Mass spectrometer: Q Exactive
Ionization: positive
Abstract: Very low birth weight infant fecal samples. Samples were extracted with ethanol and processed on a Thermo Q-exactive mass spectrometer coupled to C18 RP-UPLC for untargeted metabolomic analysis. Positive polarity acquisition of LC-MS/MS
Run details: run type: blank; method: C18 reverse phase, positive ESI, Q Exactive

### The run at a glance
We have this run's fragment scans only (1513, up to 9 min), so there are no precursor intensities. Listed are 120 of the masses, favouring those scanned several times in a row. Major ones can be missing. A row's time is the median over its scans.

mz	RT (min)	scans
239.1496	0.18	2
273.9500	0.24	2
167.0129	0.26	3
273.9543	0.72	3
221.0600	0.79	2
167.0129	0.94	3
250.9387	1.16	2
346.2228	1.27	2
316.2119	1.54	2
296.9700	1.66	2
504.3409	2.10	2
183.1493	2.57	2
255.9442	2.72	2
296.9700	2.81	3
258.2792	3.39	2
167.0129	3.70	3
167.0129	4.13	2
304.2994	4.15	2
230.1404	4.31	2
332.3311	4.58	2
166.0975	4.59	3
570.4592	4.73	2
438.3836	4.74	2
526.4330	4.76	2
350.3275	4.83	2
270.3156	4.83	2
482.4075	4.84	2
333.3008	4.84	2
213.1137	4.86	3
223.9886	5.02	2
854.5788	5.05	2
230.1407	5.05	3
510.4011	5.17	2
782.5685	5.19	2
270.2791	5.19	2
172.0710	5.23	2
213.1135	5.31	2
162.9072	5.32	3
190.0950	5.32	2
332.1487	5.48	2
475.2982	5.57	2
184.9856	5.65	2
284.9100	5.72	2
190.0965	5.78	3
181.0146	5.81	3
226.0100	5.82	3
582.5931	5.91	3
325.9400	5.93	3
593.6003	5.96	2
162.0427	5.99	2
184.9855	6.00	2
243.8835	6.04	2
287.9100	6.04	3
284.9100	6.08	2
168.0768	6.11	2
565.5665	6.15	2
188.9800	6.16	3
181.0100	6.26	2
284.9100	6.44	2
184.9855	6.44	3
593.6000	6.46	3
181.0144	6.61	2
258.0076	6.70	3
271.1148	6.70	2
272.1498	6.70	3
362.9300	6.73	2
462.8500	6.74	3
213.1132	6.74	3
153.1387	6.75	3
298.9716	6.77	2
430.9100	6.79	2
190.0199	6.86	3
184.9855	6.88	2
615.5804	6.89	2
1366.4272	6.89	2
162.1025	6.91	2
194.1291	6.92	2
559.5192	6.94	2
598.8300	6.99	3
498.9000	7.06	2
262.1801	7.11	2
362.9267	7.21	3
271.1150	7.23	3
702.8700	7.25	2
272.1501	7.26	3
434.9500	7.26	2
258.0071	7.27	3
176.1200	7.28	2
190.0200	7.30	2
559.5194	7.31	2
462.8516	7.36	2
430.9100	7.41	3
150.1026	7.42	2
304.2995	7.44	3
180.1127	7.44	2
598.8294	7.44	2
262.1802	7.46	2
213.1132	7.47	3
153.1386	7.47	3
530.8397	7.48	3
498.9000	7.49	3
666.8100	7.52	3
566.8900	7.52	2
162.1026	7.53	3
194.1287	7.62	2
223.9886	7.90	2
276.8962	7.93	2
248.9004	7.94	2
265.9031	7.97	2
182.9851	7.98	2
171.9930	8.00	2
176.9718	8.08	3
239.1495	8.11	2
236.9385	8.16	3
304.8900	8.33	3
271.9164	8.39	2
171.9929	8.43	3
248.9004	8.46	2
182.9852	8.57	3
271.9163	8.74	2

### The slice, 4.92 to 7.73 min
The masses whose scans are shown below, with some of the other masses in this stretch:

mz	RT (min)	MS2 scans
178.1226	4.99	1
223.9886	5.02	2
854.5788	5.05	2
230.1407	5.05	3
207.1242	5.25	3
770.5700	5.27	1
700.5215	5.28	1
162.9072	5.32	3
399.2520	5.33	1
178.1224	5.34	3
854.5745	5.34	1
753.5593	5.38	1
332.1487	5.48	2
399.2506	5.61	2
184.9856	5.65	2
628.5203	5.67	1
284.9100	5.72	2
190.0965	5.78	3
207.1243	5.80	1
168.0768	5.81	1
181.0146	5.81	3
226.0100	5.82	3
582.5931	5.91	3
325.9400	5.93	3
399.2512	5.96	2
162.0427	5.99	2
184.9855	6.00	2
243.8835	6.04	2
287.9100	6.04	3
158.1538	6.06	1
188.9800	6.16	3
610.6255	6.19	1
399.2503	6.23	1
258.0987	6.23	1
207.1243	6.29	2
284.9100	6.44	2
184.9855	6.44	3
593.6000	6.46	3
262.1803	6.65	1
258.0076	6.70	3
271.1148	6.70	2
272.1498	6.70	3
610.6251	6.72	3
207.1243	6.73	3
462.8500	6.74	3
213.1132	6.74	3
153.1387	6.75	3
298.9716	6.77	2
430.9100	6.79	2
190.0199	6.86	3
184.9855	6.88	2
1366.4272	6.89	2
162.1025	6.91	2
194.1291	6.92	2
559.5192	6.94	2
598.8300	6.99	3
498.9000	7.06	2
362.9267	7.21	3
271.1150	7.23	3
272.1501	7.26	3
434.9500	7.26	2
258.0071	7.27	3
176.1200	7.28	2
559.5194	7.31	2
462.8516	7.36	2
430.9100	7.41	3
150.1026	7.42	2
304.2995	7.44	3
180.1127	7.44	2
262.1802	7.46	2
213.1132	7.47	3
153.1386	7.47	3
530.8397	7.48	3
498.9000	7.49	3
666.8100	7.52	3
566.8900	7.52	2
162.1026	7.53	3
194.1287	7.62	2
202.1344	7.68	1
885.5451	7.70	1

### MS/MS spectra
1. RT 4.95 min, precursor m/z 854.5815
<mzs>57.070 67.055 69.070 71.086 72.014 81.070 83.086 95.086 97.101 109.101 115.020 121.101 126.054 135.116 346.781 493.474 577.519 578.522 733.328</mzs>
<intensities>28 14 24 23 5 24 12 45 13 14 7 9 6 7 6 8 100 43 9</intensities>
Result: Lipid PI 34:1 (C43H81O13P, [M+NH4]+); chains and positions are not fixed.
Peak assignments:
m/z 577.519 C37H69O4+
m/z 135.116 C10H15+
m/z 121.101 C9H13+
m/z 109.101 C8H13+
m/z 97.101 C7H13+
m/z 95.086 C7H11+
m/z 83.086 C6H11+
m/z 81.070 C6H9+
m/z 71.086 C5H11+
m/z 69.070 C5H9+
m/z 67.055 C5H7+
m/z 57.070 C4H9+

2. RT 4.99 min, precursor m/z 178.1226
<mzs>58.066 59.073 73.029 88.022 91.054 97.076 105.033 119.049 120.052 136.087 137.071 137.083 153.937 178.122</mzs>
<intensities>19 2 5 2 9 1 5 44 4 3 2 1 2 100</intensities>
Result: Composition C11H16NO+; not identified further.
Ranked candidates for C11H16NO [M]+:
trimethyl(phenacyl)azanium, C[N+](C)(C)CC(=O)c1ccccc1 (40%)
(2-formylphenyl)methyl-trimethylazanium, C[N+](C)(C)Cc1ccccc1C=O (14%)
(3-formylphenyl)methyl-trimethylazanium, C[N+](C)(C)Cc1cccc(C=O)c1 (10%)
(4-formylphenyl)methyl-trimethylazanium, C[N+](C)(C)Cc1ccc(C=O)cc1 (3%)
other (33%)
Peak assignments:
m/z 178.122 C11H16NO+ precursor
m/z 119.049 C8H7O+ (loss of C3H9N)
m/z 105.033 C7H5O+ (loss of C4H11N)
m/z 91.054 C7H7+ (loss of C4H9NO)
m/z 58.066 C3H8N+

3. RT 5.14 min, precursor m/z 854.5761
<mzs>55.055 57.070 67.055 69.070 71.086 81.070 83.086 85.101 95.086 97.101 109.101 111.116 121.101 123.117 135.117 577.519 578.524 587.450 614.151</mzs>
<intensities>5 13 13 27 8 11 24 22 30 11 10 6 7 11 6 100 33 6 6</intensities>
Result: phosphatidylinositol; PI 34:1; C43H81O13P; [M+NH4]+. Sum composition; the individual chains are not resolved.
Peak assignments:
m/z 587.450 C33H63O8+
m/z 577.519 C37H69O4+
m/z 135.117 C10H15+
m/z 123.117 C9H15+
m/z 121.101 C9H13+
m/z 111.116 C8H15+
m/z 109.101 C8H13+
m/z 97.101 C7H13+
m/z 95.086 C7H11+
m/z 85.101 C6H13+
m/z 83.086 C6H11+
m/z 81.070 C6H9+
m/z 71.086 C5H11+
m/z 69.070 C5H9+
m/z 67.055 C5H7+
m/z 57.070 C4H9+
m/z 55.055 C4H7+

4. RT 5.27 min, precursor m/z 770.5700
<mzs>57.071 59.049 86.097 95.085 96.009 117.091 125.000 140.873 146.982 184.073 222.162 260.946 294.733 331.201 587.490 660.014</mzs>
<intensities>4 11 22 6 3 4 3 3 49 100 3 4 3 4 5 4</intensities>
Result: By mass alone: 95.085 C7H11+, 86.097 C5H12N+, 59.049 C3H7O+. No formula scored well. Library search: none.

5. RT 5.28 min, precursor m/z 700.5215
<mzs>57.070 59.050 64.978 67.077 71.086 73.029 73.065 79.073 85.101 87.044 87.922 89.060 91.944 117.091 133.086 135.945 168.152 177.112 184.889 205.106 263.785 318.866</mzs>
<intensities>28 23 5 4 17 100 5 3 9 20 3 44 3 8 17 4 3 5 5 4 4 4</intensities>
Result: Ion C35H74NO12+, likely [M+NH4]+ of C35H70O12; structure open.
Ranked candidates for C35H70O12 [M+NH4]+:
CCCCCCCCCCCCOCCOCCOCCOCCOCCOCCOCCOCCOCCOCCC(=O)OCC (10%)
CCCCCCCCCCCCCOCCOCCOCCOCCOCCOCCOCCOCCOCCOCCC(=O)OC (7%)
other (83%)
Peak assignments:
m/z 205.106 C9H17O5+
m/z 177.112 C8H17O4+
m/z 133.086 C6H13O3+
m/z 117.091 C6H13O2+
m/z 89.060 C4H9O2+
m/z 87.044 C4H7O2+
m/z 85.101 C6H13+
m/z 73.065 C4H9O+
m/z 73.029 C3H5O2+
m/z 71.086 C5H11+
m/z 59.050 C3H7O+
m/z 57.070 C4H9+

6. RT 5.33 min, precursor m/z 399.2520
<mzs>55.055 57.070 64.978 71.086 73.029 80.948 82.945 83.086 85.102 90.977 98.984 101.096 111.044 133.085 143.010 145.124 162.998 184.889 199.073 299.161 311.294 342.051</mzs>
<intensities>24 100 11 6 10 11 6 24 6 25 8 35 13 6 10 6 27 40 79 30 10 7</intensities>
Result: [M+H]+ of C18H39O7P: Tri(butoxyethyl)phosphate, CCCCOCCOP(=O)(OCCOCCCC)OCCOCCCC. Likely class: Organic phosphoric acids and derivatives.
Ranked candidates for C18H39O7P [M+H]+:
Tri(butoxyethyl)phosphate, CCCCOCCOP(=O)(OCCOCCCC)OCCOCCCC (91%)
other (9%)
Peak assignments:
m/z 299.161 C12H28O6P+ (*OP(=O)(OCCOCCCC)OCCOCCCC)
m/z 199.073 C6H16O5P+
m/z 143.010 C2H8O5P+
m/z 133.085 C6H13O3+
m/z 111.044 C6H7O2+
m/z 101.096 C6H13O+ (*CCOCCCC)
m/z 98.984 H4O4P+
m/z 85.102 C6H13+
m/z 83.086 C6H11+
m/z 73.029 C3H5O2+
m/z 71.086 C5H11+
m/z 57.070 C4H9+ (*CCCC)
m/z 55.055 C4H7+

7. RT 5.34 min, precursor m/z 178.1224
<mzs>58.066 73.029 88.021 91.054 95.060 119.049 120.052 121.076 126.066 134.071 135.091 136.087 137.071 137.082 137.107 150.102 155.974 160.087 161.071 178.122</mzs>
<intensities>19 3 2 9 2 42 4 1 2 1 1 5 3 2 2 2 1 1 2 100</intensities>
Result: Composition C11H16NO+; not identified further.
Ranked candidates for C11H16NO [M]+:
(2-formylphenyl)methyl-trimethylazanium, C[N+](C)(C)Cc1ccccc1C=O (8%)
(3-formylphenyl)methyl-trimethylazanium, C[N+](C)(C)Cc1cccc(C=O)c1 (5%)
other (87%)
Peak assignments:
m/z 178.122 C11H16NO+ precursor
m/z 119.049 C8H7O+ (loss of C3H9N)
m/z 91.054 C7H7+ (loss of C4H9NO)
m/z 58.066 C3H8N+

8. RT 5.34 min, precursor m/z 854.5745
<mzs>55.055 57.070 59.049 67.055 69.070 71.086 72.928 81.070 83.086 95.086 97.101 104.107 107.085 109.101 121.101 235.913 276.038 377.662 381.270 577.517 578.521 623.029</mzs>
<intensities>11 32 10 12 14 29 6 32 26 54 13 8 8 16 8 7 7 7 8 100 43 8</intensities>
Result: Level 3: PI 34:1 | C43H81O13P | [M+NH4]+. Only the total of carbons and double bonds is known.
Peak assignments:
m/z 577.517 C37H69O4+
m/z 121.101 C9H13+
m/z 109.101 C8H13+
m/z 107.085 C8H11+
m/z 97.101 C7H13+
m/z 95.086 C7H11+
m/z 83.086 C6H11+
m/z 81.070 C6H9+
m/z 71.086 C5H11+
m/z 69.070 C5H9+
m/z 67.055 C5H7+
m/z 59.049 C3H7O+
m/z 57.070 C4H9+
m/z 55.055 C4H7+

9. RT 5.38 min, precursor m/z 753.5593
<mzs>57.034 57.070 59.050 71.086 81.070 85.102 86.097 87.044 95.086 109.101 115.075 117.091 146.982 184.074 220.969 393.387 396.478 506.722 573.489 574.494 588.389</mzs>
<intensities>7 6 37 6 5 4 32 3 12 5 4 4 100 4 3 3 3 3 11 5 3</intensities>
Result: By mass alone: 109.101 C8H13+, 95.086 C7H11+, 86.097 C5H12N+, 71.086 C5H11+, 59.050 C3H7O+, 57.070 C4H9+, 57.034 C3H5O+. No formula scored well. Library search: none.

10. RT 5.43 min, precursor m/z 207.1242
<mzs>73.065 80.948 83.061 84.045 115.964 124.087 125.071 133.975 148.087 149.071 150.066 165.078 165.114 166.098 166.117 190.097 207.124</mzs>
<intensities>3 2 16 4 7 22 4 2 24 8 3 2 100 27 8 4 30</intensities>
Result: Composition C10H15N4O+; not identified further.
Peak assignments:
m/z 207.124 C10H15N4O+ precursor
m/z 190.097 C10H12N3O+ (loss of NH3)
m/z 166.098 C8H12N3O+ (loss of C2H3N)
m/z 165.114 C8H13N4+ (loss of C2H2O)
m/z 149.071 C8H9N2O+ (loss of C2H6N2)
m/z 148.087 C8H10N3+ (loss of C2H5NO)
m/z 124.087 C6H10N3+ (loss of C4H5NO)
m/z 83.061 C4H7N2+

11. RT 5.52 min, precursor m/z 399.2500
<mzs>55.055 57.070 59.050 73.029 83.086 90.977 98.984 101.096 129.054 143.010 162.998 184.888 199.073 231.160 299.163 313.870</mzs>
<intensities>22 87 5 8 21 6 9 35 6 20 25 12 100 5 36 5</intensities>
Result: [M+H]+ of C18H39O7P: Tri(butoxyethyl)phosphate, CCCCOCCOP(=O)(OCCOCCCC)OCCOCCCC. Likely class: Organic phosphoric acids and derivatives.
Ranked candidates for C18H39O7P [M+H]+:
Tri(butoxyethyl)phosphate, CCCCOCCOP(=O)(OCCOCCCC)OCCOCCCC (95%)
other (5%)
Peak assignments:
m/z 299.163 C12H28O6P+ (*OP(=O)(OCCOCCCC)OCCOCCCC)
m/z 231.160 C12H23O4+
m/z 199.073 C6H16O5P+
m/z 143.010 C2H8O5P+
m/z 129.054 C6H9O3+
m/z 101.096 C6H13O+ (*CCOCCCC)
m/z 98.984 H4O4P+
m/z 83.086 C6H11+
m/z 73.029 C3H5O2+
m/z 59.050 C3H7O+
m/z 57.070 C4H9+ (*CCCC)
m/z 55.055 C4H7+

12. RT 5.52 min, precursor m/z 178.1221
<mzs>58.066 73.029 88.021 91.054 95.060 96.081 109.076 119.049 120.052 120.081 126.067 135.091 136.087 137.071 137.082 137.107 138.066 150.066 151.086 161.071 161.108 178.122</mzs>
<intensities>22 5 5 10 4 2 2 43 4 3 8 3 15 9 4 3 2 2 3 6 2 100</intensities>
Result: Composition C11H16NO+; not identified further.
Ranked candidates for C11H16NO [M]+:
(2-formylphenyl)methyl-trimethylazanium, C[N+](C)(C)Cc1ccccc1C=O (8%)
(3-formylphenyl)methyl-trimethylazanium, C[N+](C)(C)Cc1cccc(C=O)c1 (5%)
other (87%)
Peak assignments:
m/z 178.122 C11H16NO+ precursor
m/z 120.081 C8H10N+ (loss of C3H6O)
m/z 119.049 C8H7O+ (loss of C3H9N)
m/z 96.081 C6H10N+ (loss of C5H6O)
m/z 91.054 C7H7+ (loss of C4H9NO)
m/z 58.066 C3H8N+

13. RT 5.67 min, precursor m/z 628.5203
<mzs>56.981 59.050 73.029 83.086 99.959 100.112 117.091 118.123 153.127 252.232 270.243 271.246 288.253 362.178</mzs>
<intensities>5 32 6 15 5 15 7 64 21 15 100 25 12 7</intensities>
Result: By mass alone: 118.123 C6H16NO+, 100.112 C6H14N+, 83.086 C6H11+, 73.029 C3H5O2+, 59.050 C3H7O+. No formula scored well. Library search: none.

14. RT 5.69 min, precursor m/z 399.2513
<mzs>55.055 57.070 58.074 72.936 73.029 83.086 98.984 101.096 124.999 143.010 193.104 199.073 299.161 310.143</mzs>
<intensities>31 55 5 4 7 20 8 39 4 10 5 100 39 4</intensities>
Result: [M+H]+ of C18H39O7P: Tri(butoxyethyl)phosphate, CCCCOCCOP(=O)(OCCOCCCC)OCCOCCCC. Likely class: Organic phosphoric acids and derivatives.
Ranked candidates for C18H39O7P [M+H]+:
Tri(butoxyethyl)phosphate, CCCCOCCOP(=O)(OCCOCCCC)OCCOCCCC (97%)
other (3%)
Peak assignments:
m/z 299.161 C12H28O6P+ (*OP(=O)(OCCOCCCC)OCCOCCCC)
m/z 199.073 C6H16O5P+
m/z 143.010 C2H8O5P+
m/z 101.096 C6H13O+ (*CCOCCCC)
m/z 98.984 H4O4P+
m/z 83.086 C6H11+
m/z 73.029 C3H5O2+
m/z 57.070 C4H9+ (*CCCC)
m/z 55.055 C4H7+

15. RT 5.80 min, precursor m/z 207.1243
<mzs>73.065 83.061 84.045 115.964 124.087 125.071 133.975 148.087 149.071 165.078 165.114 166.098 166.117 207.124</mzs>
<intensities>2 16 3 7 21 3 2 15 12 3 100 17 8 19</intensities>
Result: Composition C10H15N4O+; not identified further.
Peak assignments:
m/z 207.124 C10H15N4O+ precursor
m/z 166.098 C8H12N3O+ (loss of C2H3N)
m/z 165.114 C8H13N4+ (loss of C2H2O)
m/z 149.071 C8H9N2O+ (loss of C2H6N2)
m/z 148.087 C8H10N3+ (loss of C2H5NO)
m/z 124.087 C6H10N3+ (loss of C4H5NO)
m/z 83.061 C4H7N2+

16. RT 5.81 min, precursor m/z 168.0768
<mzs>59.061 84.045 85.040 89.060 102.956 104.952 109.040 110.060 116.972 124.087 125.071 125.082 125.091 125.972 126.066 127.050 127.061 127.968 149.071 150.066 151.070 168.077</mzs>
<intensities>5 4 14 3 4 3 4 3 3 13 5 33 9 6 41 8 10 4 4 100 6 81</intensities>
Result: Ion C7H10N3O2+, likely [M+H]+ of C7H9N3O2; structure open.
Ranked candidates for C7H9N3O2 [M+H]+:
N-(6-methoxypyrimidin-4-yl)acetamide, COc1cc(NC(C)=O)ncn1 (6%)
CC(=O)c1c(N)nc(C)[nH]c1=O (in silico) (4%)
N-(2-methyl-6-oxo-1H-pyrimidin-4-yl)acetamide, CC(=O)Nc1cc(=O)[nH]c(C)n1 (in silico) (3%)
other (87%)
Peak assignments:
m/z 168.077 C7H10N3O2+ precursor
m/z 150.066 C7H8N3O+ (loss of H2O)
m/z 127.050 C5H7N2O2+ (loss of C2H3N)
m/z 126.066 C5H8N3O+ (loss of C2H2O)
m/z 125.071 C6H9N2O+ (loss of HNCO)
m/z 124.087 C6H10N3+ (loss of CO2)
m/z 85.040 C3H5N2O+ (loss of C4H5NO)
m/z 84.045 C4H6NO+ (loss of C3H4N2O)
m/z 59.061 C2H7N2+

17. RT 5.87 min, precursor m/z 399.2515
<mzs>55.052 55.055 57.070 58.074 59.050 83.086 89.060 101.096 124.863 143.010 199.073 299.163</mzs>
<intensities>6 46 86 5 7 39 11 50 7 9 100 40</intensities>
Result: Composition C18H40O7P+; not identified further. Likely class: Organic phosphoric acids and derivatives.
Peak assignments:
m/z 299.163 C12H28O6P+
m/z 199.073 C6H16O5P+
m/z 143.010 C2H8O5P+
m/z 101.096 C6H13O+
m/z 89.060 C4H9O2+
m/z 83.086 C6H11+
m/z 59.050 C3H7O+
m/z 57.070 C4H9+
m/z 55.055 C4H7+

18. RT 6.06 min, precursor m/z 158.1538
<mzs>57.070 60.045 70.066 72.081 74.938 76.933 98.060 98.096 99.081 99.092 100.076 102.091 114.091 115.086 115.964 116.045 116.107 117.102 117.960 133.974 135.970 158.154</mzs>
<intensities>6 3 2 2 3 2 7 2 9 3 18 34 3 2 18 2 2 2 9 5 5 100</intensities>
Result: Ion C9H20NO+, likely [M+H]+ of C9H19NO; structure open.
Peak assignments:
m/z 158.154 C9H20NO+ precursor
m/z 116.107 C6H14NO+ (loss of C3H6)
m/z 114.091 C6H12NO+ (loss of C3H8)
m/z 102.091 C5H12NO+ (loss of C4H8)
m/z 100.076 C5H10NO+ (loss of C4H10)
m/z 99.081 C6H11O+ (loss of C3H9N)
m/z 98.096 C6H12N+ (loss of C3H8O)
m/z 72.081 C4H10N+ (loss of C5H10O)
m/z 70.066 C4H8N+ (loss of C5H12O)
m/z 60.045 C2H6NO+ (loss of C7H14)
m/z 57.070 C4H9+

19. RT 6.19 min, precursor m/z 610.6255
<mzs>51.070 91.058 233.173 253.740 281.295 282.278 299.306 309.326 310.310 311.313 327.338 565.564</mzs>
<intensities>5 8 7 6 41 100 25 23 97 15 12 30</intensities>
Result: Composition C38H80N3O2+; not identified further. This ion alone may not settle the call.
Peak assignments:
m/z 565.564 C36H73N2O2+ (loss of C2H7N)
m/z 327.338 C20H43N2O+
m/z 310.310 C20H40NO+
m/z 309.326 C20H41N2+
m/z 299.306 C18H39N2O+
m/z 282.278 C18H36NO+
m/z 281.295 C18H37N2+

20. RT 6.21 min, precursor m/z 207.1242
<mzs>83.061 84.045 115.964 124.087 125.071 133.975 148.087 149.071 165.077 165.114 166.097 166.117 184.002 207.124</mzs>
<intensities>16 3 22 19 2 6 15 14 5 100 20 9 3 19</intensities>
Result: Composition C10H15N4O+; not identified further.
Peak assignments:
m/z 207.124 C10H15N4O+ precursor
m/z 166.097 C8H12N3O+ (loss of C2H3N)
m/z 165.114 C8H13N4+ (loss of C2H2O)
m/z 165.077 C7H9N4O+ (loss of C3H6)
m/z 149.071 C8H9N2O+ (loss of C2H6N2)
m/z 148.087 C8H10N3+ (loss of C2H5NO)
m/z 124.087 C6H10N3+ (loss of C4H5NO)
m/z 83.061 C4H7N2+

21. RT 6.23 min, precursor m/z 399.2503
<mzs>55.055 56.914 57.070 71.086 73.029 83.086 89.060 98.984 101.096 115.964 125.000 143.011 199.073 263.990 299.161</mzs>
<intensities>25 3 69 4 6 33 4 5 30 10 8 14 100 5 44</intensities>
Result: [M+H]+ of C18H39O7P: Tri(butoxyethyl)phosphate, CCCCOCCOP(=O)(OCCOCCCC)OCCOCCCC. Likely class: Organic phosphoric acids and derivatives.
Ranked candidates for C18H39O7P [M+H]+:
Tri(butoxyethyl)phosphate, CCCCOCCOP(=O)(OCCOCCCC)OCCOCCCC (96%)
other (4%)
Peak assignments:
m/z 299.161 C12H28O6P+ (*OP(=O)(OCCOCCCC)OCCOCCCC)
m/z 199.073 C6H16O5P+
m/z 143.011 C2H8O5P+
m/z 125.000 C2H6O4P+
m/z 101.096 C6H13O+ (*CCOCCCC)
m/z 98.984 H4O4P+
m/z 89.060 C4H9O2+
m/z 83.086 C6H11+
m/z 73.029 C3H5O2+
m/z 57.070 C4H9+ (*CCCC)
m/z 55.055 C4H7+

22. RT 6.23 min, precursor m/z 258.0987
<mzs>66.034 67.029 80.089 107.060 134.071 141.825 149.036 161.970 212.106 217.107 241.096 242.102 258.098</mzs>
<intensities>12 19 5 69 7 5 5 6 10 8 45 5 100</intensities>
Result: Ion C12H12N5O2+, likely [M+H]+ of C12H11N5O2; structure open. Likely class: Benzene and substituted derivatives.
Ranked candidates for C12H11N5O2 [M+H]+:
(4,6-dimethylpyrimidin-2-yl)-(4-nitrophenyl)diazene, Cc1cc(C)nc(N=Nc2ccc([N+](=O)[O-])cc2)n1 (30%)
4-[(4-nitrophenyl)diazenyl]benzene-1,3-diamine, Nc1ccc(N=Nc2ccc([N+](=O)[O-])cc2)c(N)c1 (7%)
Cc1cc(C)nc(N=Nc2ccccc2[N+](=O)[O-])n1 (in silico) (3%)
other (60%)
Peak assignments:
m/z 258.098 C12H12N5O2+ precursor
m/z 241.096 C12H11N5O+•
m/z 149.036 C7H5N2O2+
m/z 134.071 C7H8N3+
m/z 107.060 C6H7N2+
m/z 67.029 C3H3N2+
m/z 66.034 C4H4N+

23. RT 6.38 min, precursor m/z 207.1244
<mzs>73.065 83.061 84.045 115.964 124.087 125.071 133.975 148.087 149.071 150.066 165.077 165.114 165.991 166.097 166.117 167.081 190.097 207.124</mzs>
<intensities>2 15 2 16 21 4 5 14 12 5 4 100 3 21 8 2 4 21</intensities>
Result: Composition C10H15N4O+; not identified further.
Peak assignments:
m/z 207.124 C10H15N4O+ precursor
m/z 166.097 C8H12N3O+ (loss of C2H3N)
m/z 165.114 C8H13N4+ (loss of C2H2O)
m/z 150.066 C7H8N3O+ (loss of C3H7N)
m/z 149.071 C8H9N2O+ (loss of C2H6N2)
m/z 148.087 C8H10N3+ (loss of C2H5NO)
m/z 124.087 C6H10N3+ (loss of C4H5NO)
m/z 83.061 C4H7N2+

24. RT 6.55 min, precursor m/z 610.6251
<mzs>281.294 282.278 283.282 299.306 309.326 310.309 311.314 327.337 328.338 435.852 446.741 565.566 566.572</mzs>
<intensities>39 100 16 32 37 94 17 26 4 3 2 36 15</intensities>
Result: Composition C38H80N3O2+; not identified further. This ion alone may not settle the call.
Peak assignments:
m/z 565.566 C36H73N2O2+ (loss of C2H7N)
m/z 327.337 C20H43N2O+
m/z 310.309 C20H40NO+
m/z 309.326 C20H41N2+
m/z 299.306 C18H39N2O+
m/z 282.278 C18H36NO+
m/z 281.294 C18H37N2+

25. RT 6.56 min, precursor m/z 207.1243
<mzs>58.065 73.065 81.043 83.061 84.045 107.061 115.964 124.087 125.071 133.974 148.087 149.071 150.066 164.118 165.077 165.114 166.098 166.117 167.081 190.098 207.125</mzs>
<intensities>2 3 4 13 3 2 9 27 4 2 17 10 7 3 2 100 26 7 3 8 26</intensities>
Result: Composition C10H15N4O+; not identified further.
Peak assignments:
m/z 207.125 C10H15N4O+ precursor
m/z 190.098 C10H12N3O+ (loss of NH3)
m/z 166.098 C8H12N3O+ (loss of C2H3N)
m/z 165.114 C8H13N4+ (loss of C2H2O)
m/z 150.066 C7H8N3O+ (loss of C3H7N)
m/z 149.071 C8H9N2O+ (loss of C2H6N2)
m/z 148.087 C8H10N3+ (loss of C2H5NO)
m/z 124.087 C6H10N3+ (loss of C4H5NO)
m/z 83.061 C4H7N2+

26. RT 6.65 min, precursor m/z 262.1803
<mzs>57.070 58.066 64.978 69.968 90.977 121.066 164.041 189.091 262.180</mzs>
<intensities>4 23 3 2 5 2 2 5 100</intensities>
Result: Composition C16H24NO2+; not identified further.
Peak assignments:
m/z 262.180 C16H24NO2+ precursor
m/z 189.091 C12H13O2+ (loss of C4H11N)
m/z 58.066 C3H8N+
m/z 57.070 C4H9+

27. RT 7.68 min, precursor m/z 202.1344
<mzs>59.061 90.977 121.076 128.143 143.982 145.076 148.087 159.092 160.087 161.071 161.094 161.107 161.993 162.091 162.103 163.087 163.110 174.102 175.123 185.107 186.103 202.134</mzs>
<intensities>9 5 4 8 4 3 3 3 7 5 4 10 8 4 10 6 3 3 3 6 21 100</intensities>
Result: Ion formula probably C12H16N3+.
Peak assignments:
m/z 202.134 C12H16N3+ precursor
m/z 186.103 C11H12N3+ (loss of CH4)
m/z 185.107 C12H13N2+ (loss of NH3)
m/z 175.123 C11H15N2+ (loss of HCN)
m/z 174.102 C10H12N3+ (loss of C2H4)
m/z 163.110 C9H13N3+•
m/z 162.103 C9H12N3+ (loss of C3H4)
m/z 161.107 C10H13N2+ (loss of C2H3N)
m/z 161.094 C9H11N3+•
m/z 160.087 C9H10N3+ (loss of C3H6)
m/z 159.092 C10H11N2+ (loss of C2H5N)
m/z 148.087 C8H10N3+ (loss of C4H6)
m/z 145.076 C9H9N2+ (loss of C3H7N)
m/z 121.076 C7H9N2+ (loss of C5H7N)
m/z 59.061 C2H7N2+

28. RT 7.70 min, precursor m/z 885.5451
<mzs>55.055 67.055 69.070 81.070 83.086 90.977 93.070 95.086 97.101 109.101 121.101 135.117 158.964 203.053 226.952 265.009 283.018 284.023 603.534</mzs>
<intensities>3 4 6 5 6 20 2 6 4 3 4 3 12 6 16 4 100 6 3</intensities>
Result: Ion C45H83NaO13P+, likely [M+Na]+ of C45H83O13P; structure open. Likely class: Glycerophospholipids.
Peak assignments:
m/z 283.018 C6H13NaO9P+
m/z 203.053 C6H12NaO6+
m/z 121.101 C9H13+
m/z 95.086 C7H11+
m/z 83.086 C6H11+
m/z 81.070 C6H9+
m/z 69.070 C5H9+
m/z 67.055 C5H7+

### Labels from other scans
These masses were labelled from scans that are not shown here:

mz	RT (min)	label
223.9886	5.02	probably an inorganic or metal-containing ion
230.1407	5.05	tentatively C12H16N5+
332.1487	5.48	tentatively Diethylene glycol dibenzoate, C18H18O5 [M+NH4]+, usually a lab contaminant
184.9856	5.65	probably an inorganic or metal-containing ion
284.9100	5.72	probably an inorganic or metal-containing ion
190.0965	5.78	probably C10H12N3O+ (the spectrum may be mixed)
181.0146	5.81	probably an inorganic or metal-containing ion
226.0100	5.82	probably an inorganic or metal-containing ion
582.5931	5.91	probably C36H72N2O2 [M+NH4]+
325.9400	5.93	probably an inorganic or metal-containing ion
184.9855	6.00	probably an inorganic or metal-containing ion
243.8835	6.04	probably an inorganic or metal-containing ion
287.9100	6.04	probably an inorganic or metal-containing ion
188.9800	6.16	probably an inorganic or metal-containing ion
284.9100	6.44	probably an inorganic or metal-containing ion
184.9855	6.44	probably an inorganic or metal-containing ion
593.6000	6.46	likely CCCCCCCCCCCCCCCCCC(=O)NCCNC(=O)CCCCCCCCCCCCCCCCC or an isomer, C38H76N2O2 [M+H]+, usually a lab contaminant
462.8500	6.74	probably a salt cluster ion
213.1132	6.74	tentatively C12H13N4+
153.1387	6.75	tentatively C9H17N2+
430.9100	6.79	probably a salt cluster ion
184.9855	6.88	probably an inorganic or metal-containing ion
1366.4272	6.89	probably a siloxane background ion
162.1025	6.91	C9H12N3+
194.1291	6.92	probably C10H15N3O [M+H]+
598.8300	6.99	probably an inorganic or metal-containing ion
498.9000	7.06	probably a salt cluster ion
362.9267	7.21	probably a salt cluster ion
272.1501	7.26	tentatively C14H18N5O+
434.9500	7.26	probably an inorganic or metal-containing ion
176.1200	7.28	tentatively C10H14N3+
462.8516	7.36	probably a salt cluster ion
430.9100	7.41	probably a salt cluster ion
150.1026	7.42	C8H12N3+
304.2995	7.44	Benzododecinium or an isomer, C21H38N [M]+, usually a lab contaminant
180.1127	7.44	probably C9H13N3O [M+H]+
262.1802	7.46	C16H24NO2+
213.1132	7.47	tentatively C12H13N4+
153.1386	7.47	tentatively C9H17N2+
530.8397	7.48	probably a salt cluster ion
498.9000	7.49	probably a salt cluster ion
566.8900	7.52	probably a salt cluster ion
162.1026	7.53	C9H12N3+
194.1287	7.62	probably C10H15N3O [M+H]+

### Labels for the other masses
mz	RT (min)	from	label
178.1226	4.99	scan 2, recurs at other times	C11H16NO+ (perhaps background, or a peak's tail)
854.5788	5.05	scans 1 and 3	PI 34:1, C43H81O13P [M+NH4]+
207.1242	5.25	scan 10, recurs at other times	C10H15N4O+ (perhaps background, or a peak's tail)
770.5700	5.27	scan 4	unlabelled
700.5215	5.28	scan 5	probably C35H70O12 [M+NH4]+, in a PEG-type series, so probably a contaminant
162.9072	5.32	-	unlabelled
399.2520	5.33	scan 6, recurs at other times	Tri(butoxyethyl)phosphate, C18H39O7P [M+H]+, usually a lab contaminant (perhaps background, or a peak's tail)
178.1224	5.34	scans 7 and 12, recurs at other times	C11H16NO+ (perhaps background, or a peak's tail)
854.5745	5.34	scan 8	PI 34:1, C43H81O13P [M+NH4]+
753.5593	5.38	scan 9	unlabelled
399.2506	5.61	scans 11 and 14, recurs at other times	Tri(butoxyethyl)phosphate, C18H39O7P [M+H]+, usually a lab contaminant (perhaps background, or a peak's tail)
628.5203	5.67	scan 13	unlabelled
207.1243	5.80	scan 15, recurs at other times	C10H15N4O+ (perhaps background, or a peak's tail)
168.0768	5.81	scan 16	probably C7H9N3O2 [M+H]+
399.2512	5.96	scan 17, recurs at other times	C18H40O7P+ (perhaps background, or a peak's tail)
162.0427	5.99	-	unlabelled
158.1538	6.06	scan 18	probably C9H19NO [M+H]+
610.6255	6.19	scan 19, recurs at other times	probably C38H80N3O2+ (perhaps background, or a peak's tail)
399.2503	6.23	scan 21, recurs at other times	Tri(butoxyethyl)phosphate, C18H39O7P [M+H]+, usually a lab contaminant (perhaps background, or a peak's tail)
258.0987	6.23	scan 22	probably C12H11N5O2 [M+H]+
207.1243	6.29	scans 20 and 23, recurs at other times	C10H15N4O+ (perhaps background, or a peak's tail)
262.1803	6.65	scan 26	C16H24NO2+
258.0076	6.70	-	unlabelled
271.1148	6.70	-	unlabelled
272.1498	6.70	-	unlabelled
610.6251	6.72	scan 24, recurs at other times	probably C38H80N3O2+ (perhaps background, or a peak's tail)
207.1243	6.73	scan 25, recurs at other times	C10H15N4O+ (perhaps background, or a peak's tail)
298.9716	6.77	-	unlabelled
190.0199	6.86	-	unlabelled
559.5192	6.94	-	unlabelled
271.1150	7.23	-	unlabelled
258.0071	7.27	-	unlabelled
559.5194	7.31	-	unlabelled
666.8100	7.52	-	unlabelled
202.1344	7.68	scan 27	tentatively C12H16N3+
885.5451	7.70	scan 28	probably C45H83O13P [M+Na]+